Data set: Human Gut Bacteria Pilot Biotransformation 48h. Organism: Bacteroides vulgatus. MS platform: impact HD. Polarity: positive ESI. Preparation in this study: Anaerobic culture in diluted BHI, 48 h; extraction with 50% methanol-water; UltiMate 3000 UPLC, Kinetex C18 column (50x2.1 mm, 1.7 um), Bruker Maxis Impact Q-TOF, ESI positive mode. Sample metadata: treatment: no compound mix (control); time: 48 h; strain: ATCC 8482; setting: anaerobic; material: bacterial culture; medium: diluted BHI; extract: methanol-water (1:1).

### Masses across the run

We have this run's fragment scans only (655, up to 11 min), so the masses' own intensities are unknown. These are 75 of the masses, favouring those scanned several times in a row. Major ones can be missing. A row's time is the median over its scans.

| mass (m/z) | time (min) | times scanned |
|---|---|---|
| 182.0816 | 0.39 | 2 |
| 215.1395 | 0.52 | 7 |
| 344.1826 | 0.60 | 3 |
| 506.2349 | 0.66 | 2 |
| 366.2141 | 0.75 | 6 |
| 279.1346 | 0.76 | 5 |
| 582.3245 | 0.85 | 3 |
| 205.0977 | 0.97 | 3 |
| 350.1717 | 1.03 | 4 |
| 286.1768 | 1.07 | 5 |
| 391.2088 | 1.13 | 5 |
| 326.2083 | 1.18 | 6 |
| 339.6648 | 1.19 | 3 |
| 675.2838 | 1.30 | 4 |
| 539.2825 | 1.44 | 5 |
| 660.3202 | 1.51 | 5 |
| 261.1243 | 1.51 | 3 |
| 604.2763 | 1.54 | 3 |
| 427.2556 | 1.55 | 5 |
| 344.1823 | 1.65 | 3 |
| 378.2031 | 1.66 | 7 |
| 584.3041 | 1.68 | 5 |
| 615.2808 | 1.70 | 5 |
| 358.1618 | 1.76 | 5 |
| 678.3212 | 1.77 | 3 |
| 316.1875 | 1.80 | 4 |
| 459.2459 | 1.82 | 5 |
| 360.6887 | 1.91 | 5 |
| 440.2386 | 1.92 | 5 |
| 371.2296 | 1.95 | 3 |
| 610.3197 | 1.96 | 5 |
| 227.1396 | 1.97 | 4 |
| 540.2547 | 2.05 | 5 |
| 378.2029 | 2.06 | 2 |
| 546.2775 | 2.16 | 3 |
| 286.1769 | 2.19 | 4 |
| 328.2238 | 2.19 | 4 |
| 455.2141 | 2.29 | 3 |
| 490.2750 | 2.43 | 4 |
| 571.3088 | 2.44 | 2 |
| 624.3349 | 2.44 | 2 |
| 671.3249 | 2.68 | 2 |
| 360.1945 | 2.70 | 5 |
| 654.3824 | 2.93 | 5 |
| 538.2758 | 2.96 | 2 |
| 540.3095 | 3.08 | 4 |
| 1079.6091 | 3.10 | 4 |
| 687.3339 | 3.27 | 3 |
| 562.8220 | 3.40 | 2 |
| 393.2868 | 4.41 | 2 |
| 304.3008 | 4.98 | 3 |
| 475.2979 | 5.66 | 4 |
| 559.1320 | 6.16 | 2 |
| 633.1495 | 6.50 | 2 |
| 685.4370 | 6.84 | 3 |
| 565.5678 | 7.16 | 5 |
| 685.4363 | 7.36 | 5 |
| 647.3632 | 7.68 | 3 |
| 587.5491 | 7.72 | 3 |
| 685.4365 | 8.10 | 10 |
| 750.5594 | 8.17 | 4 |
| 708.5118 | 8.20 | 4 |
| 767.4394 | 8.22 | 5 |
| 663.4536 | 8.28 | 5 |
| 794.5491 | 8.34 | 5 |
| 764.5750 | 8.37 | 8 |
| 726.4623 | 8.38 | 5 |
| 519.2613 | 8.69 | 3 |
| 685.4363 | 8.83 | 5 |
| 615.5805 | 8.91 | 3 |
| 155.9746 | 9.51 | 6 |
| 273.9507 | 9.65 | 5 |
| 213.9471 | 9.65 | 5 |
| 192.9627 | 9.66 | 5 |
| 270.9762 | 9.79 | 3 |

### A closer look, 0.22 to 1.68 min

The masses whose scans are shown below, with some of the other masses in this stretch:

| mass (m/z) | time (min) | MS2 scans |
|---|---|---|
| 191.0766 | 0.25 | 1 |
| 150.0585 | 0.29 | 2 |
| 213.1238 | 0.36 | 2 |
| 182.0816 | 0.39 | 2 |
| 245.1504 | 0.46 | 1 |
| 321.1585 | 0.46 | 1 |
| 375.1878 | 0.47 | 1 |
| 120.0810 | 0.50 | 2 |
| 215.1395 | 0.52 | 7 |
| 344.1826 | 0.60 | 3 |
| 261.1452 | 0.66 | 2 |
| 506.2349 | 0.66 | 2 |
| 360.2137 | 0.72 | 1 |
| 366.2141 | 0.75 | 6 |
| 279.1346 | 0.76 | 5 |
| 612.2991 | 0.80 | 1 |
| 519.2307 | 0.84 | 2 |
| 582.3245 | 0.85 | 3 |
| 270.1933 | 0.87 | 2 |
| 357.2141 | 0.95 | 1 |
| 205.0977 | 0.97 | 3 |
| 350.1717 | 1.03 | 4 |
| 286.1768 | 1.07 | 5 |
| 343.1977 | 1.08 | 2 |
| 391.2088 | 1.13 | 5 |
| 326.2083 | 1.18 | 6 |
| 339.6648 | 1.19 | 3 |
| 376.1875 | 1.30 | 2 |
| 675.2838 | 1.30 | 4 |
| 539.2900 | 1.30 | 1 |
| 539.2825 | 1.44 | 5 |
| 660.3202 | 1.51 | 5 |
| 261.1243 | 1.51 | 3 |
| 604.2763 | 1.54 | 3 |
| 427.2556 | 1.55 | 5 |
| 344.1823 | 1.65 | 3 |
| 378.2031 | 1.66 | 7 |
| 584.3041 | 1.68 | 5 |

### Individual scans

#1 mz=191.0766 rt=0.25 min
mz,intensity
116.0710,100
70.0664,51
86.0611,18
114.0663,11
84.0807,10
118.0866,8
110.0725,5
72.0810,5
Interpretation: Low-mass fragments fit 114.0663 C4H8N3O+. Formula: undetermined. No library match.

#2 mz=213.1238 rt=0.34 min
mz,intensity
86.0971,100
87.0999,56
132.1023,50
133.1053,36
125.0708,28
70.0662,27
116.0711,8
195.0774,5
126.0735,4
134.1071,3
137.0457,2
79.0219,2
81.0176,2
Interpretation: Tentatively Pro-Pro, O=C(O)C1CCCN1C(=O)C1CCCN1 or a related isomer (C10H16N2O3, [M+H]+). (p = 0.54) Likely class: Carboxylic acids and derivatives.

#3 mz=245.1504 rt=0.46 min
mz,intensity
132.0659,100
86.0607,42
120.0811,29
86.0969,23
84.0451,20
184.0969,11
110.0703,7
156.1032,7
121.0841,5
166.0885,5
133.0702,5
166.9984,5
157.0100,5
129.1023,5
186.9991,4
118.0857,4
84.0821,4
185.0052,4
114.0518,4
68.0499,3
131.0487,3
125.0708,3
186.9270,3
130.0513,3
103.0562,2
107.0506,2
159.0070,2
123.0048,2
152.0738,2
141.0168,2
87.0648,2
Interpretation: C11H21N2O4+; most likely C11H20N2O4 as [M+H]+. No structure assigned. (p = 0.90) Likely class: Carboxylic acids and derivatives.

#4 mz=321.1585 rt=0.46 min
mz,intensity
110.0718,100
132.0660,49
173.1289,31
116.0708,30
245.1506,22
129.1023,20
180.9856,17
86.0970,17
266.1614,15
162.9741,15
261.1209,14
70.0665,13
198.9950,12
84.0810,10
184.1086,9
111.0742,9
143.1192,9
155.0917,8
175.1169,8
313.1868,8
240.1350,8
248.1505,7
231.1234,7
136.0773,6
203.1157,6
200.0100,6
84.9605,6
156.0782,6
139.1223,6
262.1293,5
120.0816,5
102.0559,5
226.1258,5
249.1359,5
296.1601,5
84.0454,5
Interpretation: Low-mass fragments fit 143.1192 C7H15N2O+, 132.0660 C5H10NO3+, 116.0708 C5H10NO2+, 86.0970 C5H12N+, 84.0810 C5H10N+. Often a marker: 86.0970 (leucine or isoleucine immonium); isomers are possible. Formula: undetermined. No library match.

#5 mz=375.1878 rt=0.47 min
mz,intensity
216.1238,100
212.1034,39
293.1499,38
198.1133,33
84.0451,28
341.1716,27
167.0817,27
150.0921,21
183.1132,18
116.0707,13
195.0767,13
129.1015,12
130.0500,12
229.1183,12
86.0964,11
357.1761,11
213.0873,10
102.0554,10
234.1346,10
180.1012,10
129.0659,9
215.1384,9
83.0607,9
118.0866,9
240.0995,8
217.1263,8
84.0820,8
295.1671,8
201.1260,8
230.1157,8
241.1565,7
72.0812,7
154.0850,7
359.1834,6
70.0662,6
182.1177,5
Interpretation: Losses from the precursor: H2O to 357.1761. C15H27N4O7+; most likely C15H26N4O7 as [M+H]+. No structure assigned. (p = 0.98).
Chance of each structure for C15H26N4O7 [M+H]+:
- Gln-Glu-Val, CC(C)C(NC(=O)C(CCC(=O)O)NC(=O)C(N)CCC(N)=O)C(=O)O (9%)
- Glu-Gln-Val, CC(C)C(NC(=O)C(CCC(N)=O)NC(=O)C(N)CCC(=O)O)C(=O)O (4%)
- none of these (87%)

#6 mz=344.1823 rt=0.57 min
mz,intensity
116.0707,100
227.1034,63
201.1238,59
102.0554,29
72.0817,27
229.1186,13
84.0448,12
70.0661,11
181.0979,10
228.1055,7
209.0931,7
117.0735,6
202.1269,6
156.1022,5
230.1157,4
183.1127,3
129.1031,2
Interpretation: Tentatively Glu-Val-Pro, CC(C)C(NC(=O)C(N)CCC(=O)O)C(=O)N1CCCC1C(=O)O or a related isomer (C15H25N3O6, [M+H]+). (p = 0.57) Likely class: Carboxylic acids and derivatives.

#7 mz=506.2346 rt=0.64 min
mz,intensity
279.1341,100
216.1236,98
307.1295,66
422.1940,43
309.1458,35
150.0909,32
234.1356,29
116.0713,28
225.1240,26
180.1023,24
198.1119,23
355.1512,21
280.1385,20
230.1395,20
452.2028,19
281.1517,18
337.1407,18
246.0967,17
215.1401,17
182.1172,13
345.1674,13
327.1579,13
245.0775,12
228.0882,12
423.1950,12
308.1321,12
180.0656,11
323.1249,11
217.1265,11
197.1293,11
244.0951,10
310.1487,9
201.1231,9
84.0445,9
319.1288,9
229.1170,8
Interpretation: Losses from the precursor: 3 H2O to 452.2028. C21H36N3O11+; most likely C21H35N3O11 as [M+H]+. No structure assigned. (p = 0.75).
Chance of each structure for C21H35N3O11 [M+H]+:
- CC(C)C(NCC(=O)C(O)C(O)C(O)CO)C(=O)NC(CCC(=O)O)C(=O)N1CCCC1C(=O)O (in silico) (13%)
- none of these (87%)

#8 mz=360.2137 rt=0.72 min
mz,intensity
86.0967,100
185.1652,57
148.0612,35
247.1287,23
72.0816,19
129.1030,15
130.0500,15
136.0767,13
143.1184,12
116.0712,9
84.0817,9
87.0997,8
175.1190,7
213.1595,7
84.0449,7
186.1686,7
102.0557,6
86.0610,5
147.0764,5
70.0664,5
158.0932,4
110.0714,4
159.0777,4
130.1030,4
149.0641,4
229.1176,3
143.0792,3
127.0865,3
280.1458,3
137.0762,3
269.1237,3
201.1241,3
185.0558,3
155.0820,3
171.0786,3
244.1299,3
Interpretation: C16H30N3O6+; most likely C16H29N3O6 as [M+H]+. No structure assigned. (p = 0.93).
Chance of each structure for C16H29N3O6 [M+H]+:
- Leu-Val-Glu, CC(C)CC(N)C(=O)NC(C(=O)NC(CCC(=O)O)C(=O)O)C(C)C (18%)
- Ile-Val-Glu, CCC(C)C(N)C(=O)NC(C(=O)NC(CCC(=O)O)C(=O)O)C(C)C (9%)
- Val-Leu-Glu, CC(C)CC(NC(=O)C(N)C(C)C)C(=O)NC(CCC(=O)O)C(=O)O (4%)
- none of these (69%)

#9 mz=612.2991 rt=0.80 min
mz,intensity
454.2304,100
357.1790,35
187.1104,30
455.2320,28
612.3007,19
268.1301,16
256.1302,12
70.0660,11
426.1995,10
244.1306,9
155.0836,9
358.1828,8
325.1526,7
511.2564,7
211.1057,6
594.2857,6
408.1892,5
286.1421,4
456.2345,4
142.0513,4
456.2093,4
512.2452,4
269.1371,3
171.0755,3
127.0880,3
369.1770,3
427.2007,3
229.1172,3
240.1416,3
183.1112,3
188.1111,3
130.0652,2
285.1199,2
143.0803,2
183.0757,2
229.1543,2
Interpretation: Best ion formula, uncertain: C26H42N7O10+. (p = 0.68)

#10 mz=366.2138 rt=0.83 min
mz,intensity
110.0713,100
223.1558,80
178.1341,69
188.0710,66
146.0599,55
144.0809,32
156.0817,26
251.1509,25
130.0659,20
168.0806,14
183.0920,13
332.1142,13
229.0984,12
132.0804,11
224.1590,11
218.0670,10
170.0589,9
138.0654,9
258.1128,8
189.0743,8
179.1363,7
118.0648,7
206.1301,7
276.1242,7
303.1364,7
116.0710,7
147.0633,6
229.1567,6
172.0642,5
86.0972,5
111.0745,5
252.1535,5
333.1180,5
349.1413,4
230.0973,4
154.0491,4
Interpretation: Low-mass fragments fit 156.0817 C11H10N+, 144.0809 C10H10N+, 132.0804 C9H10N+, 130.0659 C9H8N+, 110.0713 C5H8N3+. Often a marker: 130.0659 (indole methylene), 110.0713 (histidine immonium); isomers are possible. Candidate ion formulas, none certain: C17H28N5O4+, score 0.17. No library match.

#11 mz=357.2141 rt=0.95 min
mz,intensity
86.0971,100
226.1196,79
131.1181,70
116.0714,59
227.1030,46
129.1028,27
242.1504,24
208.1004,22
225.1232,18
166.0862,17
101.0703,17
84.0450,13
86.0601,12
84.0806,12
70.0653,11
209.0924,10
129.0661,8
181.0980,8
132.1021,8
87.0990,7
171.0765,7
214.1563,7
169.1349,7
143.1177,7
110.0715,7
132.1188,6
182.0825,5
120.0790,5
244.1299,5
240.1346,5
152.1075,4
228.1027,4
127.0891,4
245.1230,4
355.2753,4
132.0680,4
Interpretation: Tentatively Ile-Gln-Pro, CCC(C)C(N)C(=O)NC(CCC(N)=O)C(=O)N1CCCC1C(=O)O or a related isomer (C16H28N4O5, [M+H]+). (p = 0.51) Likely class: Carboxylic acids and derivatives.

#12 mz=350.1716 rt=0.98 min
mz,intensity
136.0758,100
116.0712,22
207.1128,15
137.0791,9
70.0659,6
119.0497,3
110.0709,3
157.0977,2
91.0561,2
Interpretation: Tentatively Ala-Tyr-Pro, CC(N)C(=O)NC(Cc1ccc(O)cc1)C(=O)N1CCCC1C(=O)O or a related isomer (C17H23N3O5, [M+H]+). (p = 0.52). Likely class: Carboxylic acids and derivatives.
Chance of each structure for C17H23N3O5 [M+H]+:
- Ala-Tyr-Pro, CC(N)C(=O)NC(Cc1ccc(O)cc1)C(=O)N1CCCC1C(=O)O (27%)
- Tyr-Ala-Pro, CC(NC(=O)C(N)Cc1ccc(O)cc1)C(=O)N1CCCC1C(=O)O (14%)
- none of these (59%)

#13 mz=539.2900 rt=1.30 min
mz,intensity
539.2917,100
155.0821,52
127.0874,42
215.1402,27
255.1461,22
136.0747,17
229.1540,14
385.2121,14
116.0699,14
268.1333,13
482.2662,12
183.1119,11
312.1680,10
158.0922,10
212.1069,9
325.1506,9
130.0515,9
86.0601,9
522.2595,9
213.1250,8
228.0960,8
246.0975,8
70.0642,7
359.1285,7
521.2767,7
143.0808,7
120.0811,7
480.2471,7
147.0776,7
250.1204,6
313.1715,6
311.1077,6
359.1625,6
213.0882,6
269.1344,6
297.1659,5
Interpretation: Low-mass fragments fit 158.0922 C6H12N3O2+, 127.0874 C6H11N2O+, 120.0811 C8H10N+, 86.0601 C4H8NO+. Formula: undetermined. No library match.

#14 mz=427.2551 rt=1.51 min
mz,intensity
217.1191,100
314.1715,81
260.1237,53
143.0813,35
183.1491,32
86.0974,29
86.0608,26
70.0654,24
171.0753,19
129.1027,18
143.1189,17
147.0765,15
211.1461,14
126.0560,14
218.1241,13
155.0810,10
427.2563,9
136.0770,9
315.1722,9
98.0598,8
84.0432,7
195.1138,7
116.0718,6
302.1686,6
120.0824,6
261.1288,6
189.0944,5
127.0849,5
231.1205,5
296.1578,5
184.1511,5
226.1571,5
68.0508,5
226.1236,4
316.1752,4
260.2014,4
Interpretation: C20H35N4O6+; most likely C20H34N4O6 as [M+H]+. No structure assigned. (p = 0.86).
Chance of each structure for C20H34N4O6 [M+H]+:
- CCC(C)C(N)C(=O)N1CCCC1C(=O)N1CCCC1C(=O)NC(C(=O)O)C(C)O (in silico) (9%)
- CC(C)CC(N)C(=O)N1CCCC1C(=O)N1CCCC1C(=O)NC(C(=O)O)C(C)O (in silico) (7%)
- none of these (84%)

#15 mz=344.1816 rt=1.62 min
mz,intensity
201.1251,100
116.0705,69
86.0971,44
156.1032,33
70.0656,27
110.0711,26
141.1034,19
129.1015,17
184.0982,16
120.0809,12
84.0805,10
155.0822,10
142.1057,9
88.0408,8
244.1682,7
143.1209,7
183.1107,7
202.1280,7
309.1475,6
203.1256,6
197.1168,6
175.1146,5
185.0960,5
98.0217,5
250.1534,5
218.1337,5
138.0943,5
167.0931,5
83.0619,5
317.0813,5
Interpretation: Ion formula C15H26N3O6+; adduct and structure open. (p = 0.99) Likely class: Carboxylic acids and derivatives.

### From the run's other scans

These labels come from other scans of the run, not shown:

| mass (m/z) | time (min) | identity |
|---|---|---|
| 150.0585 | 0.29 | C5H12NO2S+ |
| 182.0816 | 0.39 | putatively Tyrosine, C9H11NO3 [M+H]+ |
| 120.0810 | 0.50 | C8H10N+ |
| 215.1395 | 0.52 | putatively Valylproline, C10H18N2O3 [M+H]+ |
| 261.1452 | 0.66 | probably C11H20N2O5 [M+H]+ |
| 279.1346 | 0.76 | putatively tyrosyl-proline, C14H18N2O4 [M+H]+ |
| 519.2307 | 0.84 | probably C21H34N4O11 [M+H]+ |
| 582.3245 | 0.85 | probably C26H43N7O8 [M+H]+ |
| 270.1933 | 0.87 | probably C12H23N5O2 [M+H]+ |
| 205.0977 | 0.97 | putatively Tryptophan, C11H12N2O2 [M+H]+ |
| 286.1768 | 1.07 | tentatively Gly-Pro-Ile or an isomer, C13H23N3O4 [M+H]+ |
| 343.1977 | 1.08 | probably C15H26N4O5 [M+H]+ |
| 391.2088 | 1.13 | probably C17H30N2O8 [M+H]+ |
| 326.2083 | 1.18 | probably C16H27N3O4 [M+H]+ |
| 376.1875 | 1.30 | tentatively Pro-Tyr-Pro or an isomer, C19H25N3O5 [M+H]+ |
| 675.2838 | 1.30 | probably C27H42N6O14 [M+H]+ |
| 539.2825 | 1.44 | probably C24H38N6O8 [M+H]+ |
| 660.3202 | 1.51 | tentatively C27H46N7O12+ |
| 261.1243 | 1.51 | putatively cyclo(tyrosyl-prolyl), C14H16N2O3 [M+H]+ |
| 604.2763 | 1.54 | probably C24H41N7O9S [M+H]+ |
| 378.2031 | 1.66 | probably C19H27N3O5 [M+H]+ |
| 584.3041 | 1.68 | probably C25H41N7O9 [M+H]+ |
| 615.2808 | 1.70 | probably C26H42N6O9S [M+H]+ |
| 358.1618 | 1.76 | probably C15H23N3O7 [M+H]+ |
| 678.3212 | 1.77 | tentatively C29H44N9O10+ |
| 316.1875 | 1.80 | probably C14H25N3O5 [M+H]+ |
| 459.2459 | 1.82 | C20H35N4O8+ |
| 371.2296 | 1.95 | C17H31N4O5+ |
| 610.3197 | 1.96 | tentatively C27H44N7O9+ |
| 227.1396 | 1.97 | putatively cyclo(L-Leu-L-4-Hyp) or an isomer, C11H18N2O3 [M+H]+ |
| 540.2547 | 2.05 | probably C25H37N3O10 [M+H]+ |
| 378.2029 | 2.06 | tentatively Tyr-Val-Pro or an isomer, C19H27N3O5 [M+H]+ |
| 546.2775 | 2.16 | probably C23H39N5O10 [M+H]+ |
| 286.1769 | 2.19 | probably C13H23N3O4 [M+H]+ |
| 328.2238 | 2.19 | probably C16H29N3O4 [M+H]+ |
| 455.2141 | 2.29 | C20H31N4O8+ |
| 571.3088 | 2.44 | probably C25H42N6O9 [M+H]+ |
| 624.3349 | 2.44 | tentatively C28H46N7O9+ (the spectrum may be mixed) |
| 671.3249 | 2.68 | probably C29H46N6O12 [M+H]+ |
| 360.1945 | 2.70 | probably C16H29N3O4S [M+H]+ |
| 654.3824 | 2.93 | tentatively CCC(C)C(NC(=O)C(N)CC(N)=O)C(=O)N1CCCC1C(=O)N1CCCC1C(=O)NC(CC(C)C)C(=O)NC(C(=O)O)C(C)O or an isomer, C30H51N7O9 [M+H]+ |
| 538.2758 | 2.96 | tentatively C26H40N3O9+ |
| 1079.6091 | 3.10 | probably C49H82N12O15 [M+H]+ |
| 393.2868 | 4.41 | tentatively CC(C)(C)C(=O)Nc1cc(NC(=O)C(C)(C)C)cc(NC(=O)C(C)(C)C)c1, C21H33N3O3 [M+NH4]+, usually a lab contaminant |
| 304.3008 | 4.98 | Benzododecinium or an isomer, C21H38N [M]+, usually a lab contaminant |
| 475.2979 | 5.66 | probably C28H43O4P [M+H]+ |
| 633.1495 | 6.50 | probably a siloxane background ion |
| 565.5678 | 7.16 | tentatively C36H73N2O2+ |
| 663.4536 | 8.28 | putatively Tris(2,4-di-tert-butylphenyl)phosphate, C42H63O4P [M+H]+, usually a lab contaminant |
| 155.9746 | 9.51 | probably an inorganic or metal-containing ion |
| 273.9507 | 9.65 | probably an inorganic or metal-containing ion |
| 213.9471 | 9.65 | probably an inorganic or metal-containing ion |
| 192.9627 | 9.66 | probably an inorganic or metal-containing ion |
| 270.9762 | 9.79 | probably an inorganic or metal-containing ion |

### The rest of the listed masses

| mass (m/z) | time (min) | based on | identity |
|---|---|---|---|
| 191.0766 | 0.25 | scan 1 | unknown |
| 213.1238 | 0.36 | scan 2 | tentatively Pro-Pro or an isomer, C10H16N2O3 [M+H]+ |
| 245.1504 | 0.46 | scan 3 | probably C11H20N2O4 [M+H]+ |
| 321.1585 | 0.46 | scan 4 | unknown |
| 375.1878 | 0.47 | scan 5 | probably C15H26N4O7 [M+H]+ |
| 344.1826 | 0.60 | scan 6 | tentatively Glu-Val-Pro or an isomer, C15H25N3O6 [M+H]+ |
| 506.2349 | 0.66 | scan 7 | probably C21H35N3O11 [M+H]+ |
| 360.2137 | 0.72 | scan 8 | probably C16H29N3O6 [M+H]+ |
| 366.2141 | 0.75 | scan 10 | unknown |
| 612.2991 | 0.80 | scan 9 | tentatively C26H42N7O10+ |
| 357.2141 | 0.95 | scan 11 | tentatively Ile-Gln-Pro or an isomer, C16H28N4O5 [M+H]+ |
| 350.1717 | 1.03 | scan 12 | tentatively Ala-Tyr-Pro or an isomer, C17H23N3O5 [M+H]+ |
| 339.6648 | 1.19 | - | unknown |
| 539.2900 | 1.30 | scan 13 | unknown |
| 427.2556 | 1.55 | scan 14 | probably C20H34N4O6 [M+H]+ |
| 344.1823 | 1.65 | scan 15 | C15H26N3O6+ |
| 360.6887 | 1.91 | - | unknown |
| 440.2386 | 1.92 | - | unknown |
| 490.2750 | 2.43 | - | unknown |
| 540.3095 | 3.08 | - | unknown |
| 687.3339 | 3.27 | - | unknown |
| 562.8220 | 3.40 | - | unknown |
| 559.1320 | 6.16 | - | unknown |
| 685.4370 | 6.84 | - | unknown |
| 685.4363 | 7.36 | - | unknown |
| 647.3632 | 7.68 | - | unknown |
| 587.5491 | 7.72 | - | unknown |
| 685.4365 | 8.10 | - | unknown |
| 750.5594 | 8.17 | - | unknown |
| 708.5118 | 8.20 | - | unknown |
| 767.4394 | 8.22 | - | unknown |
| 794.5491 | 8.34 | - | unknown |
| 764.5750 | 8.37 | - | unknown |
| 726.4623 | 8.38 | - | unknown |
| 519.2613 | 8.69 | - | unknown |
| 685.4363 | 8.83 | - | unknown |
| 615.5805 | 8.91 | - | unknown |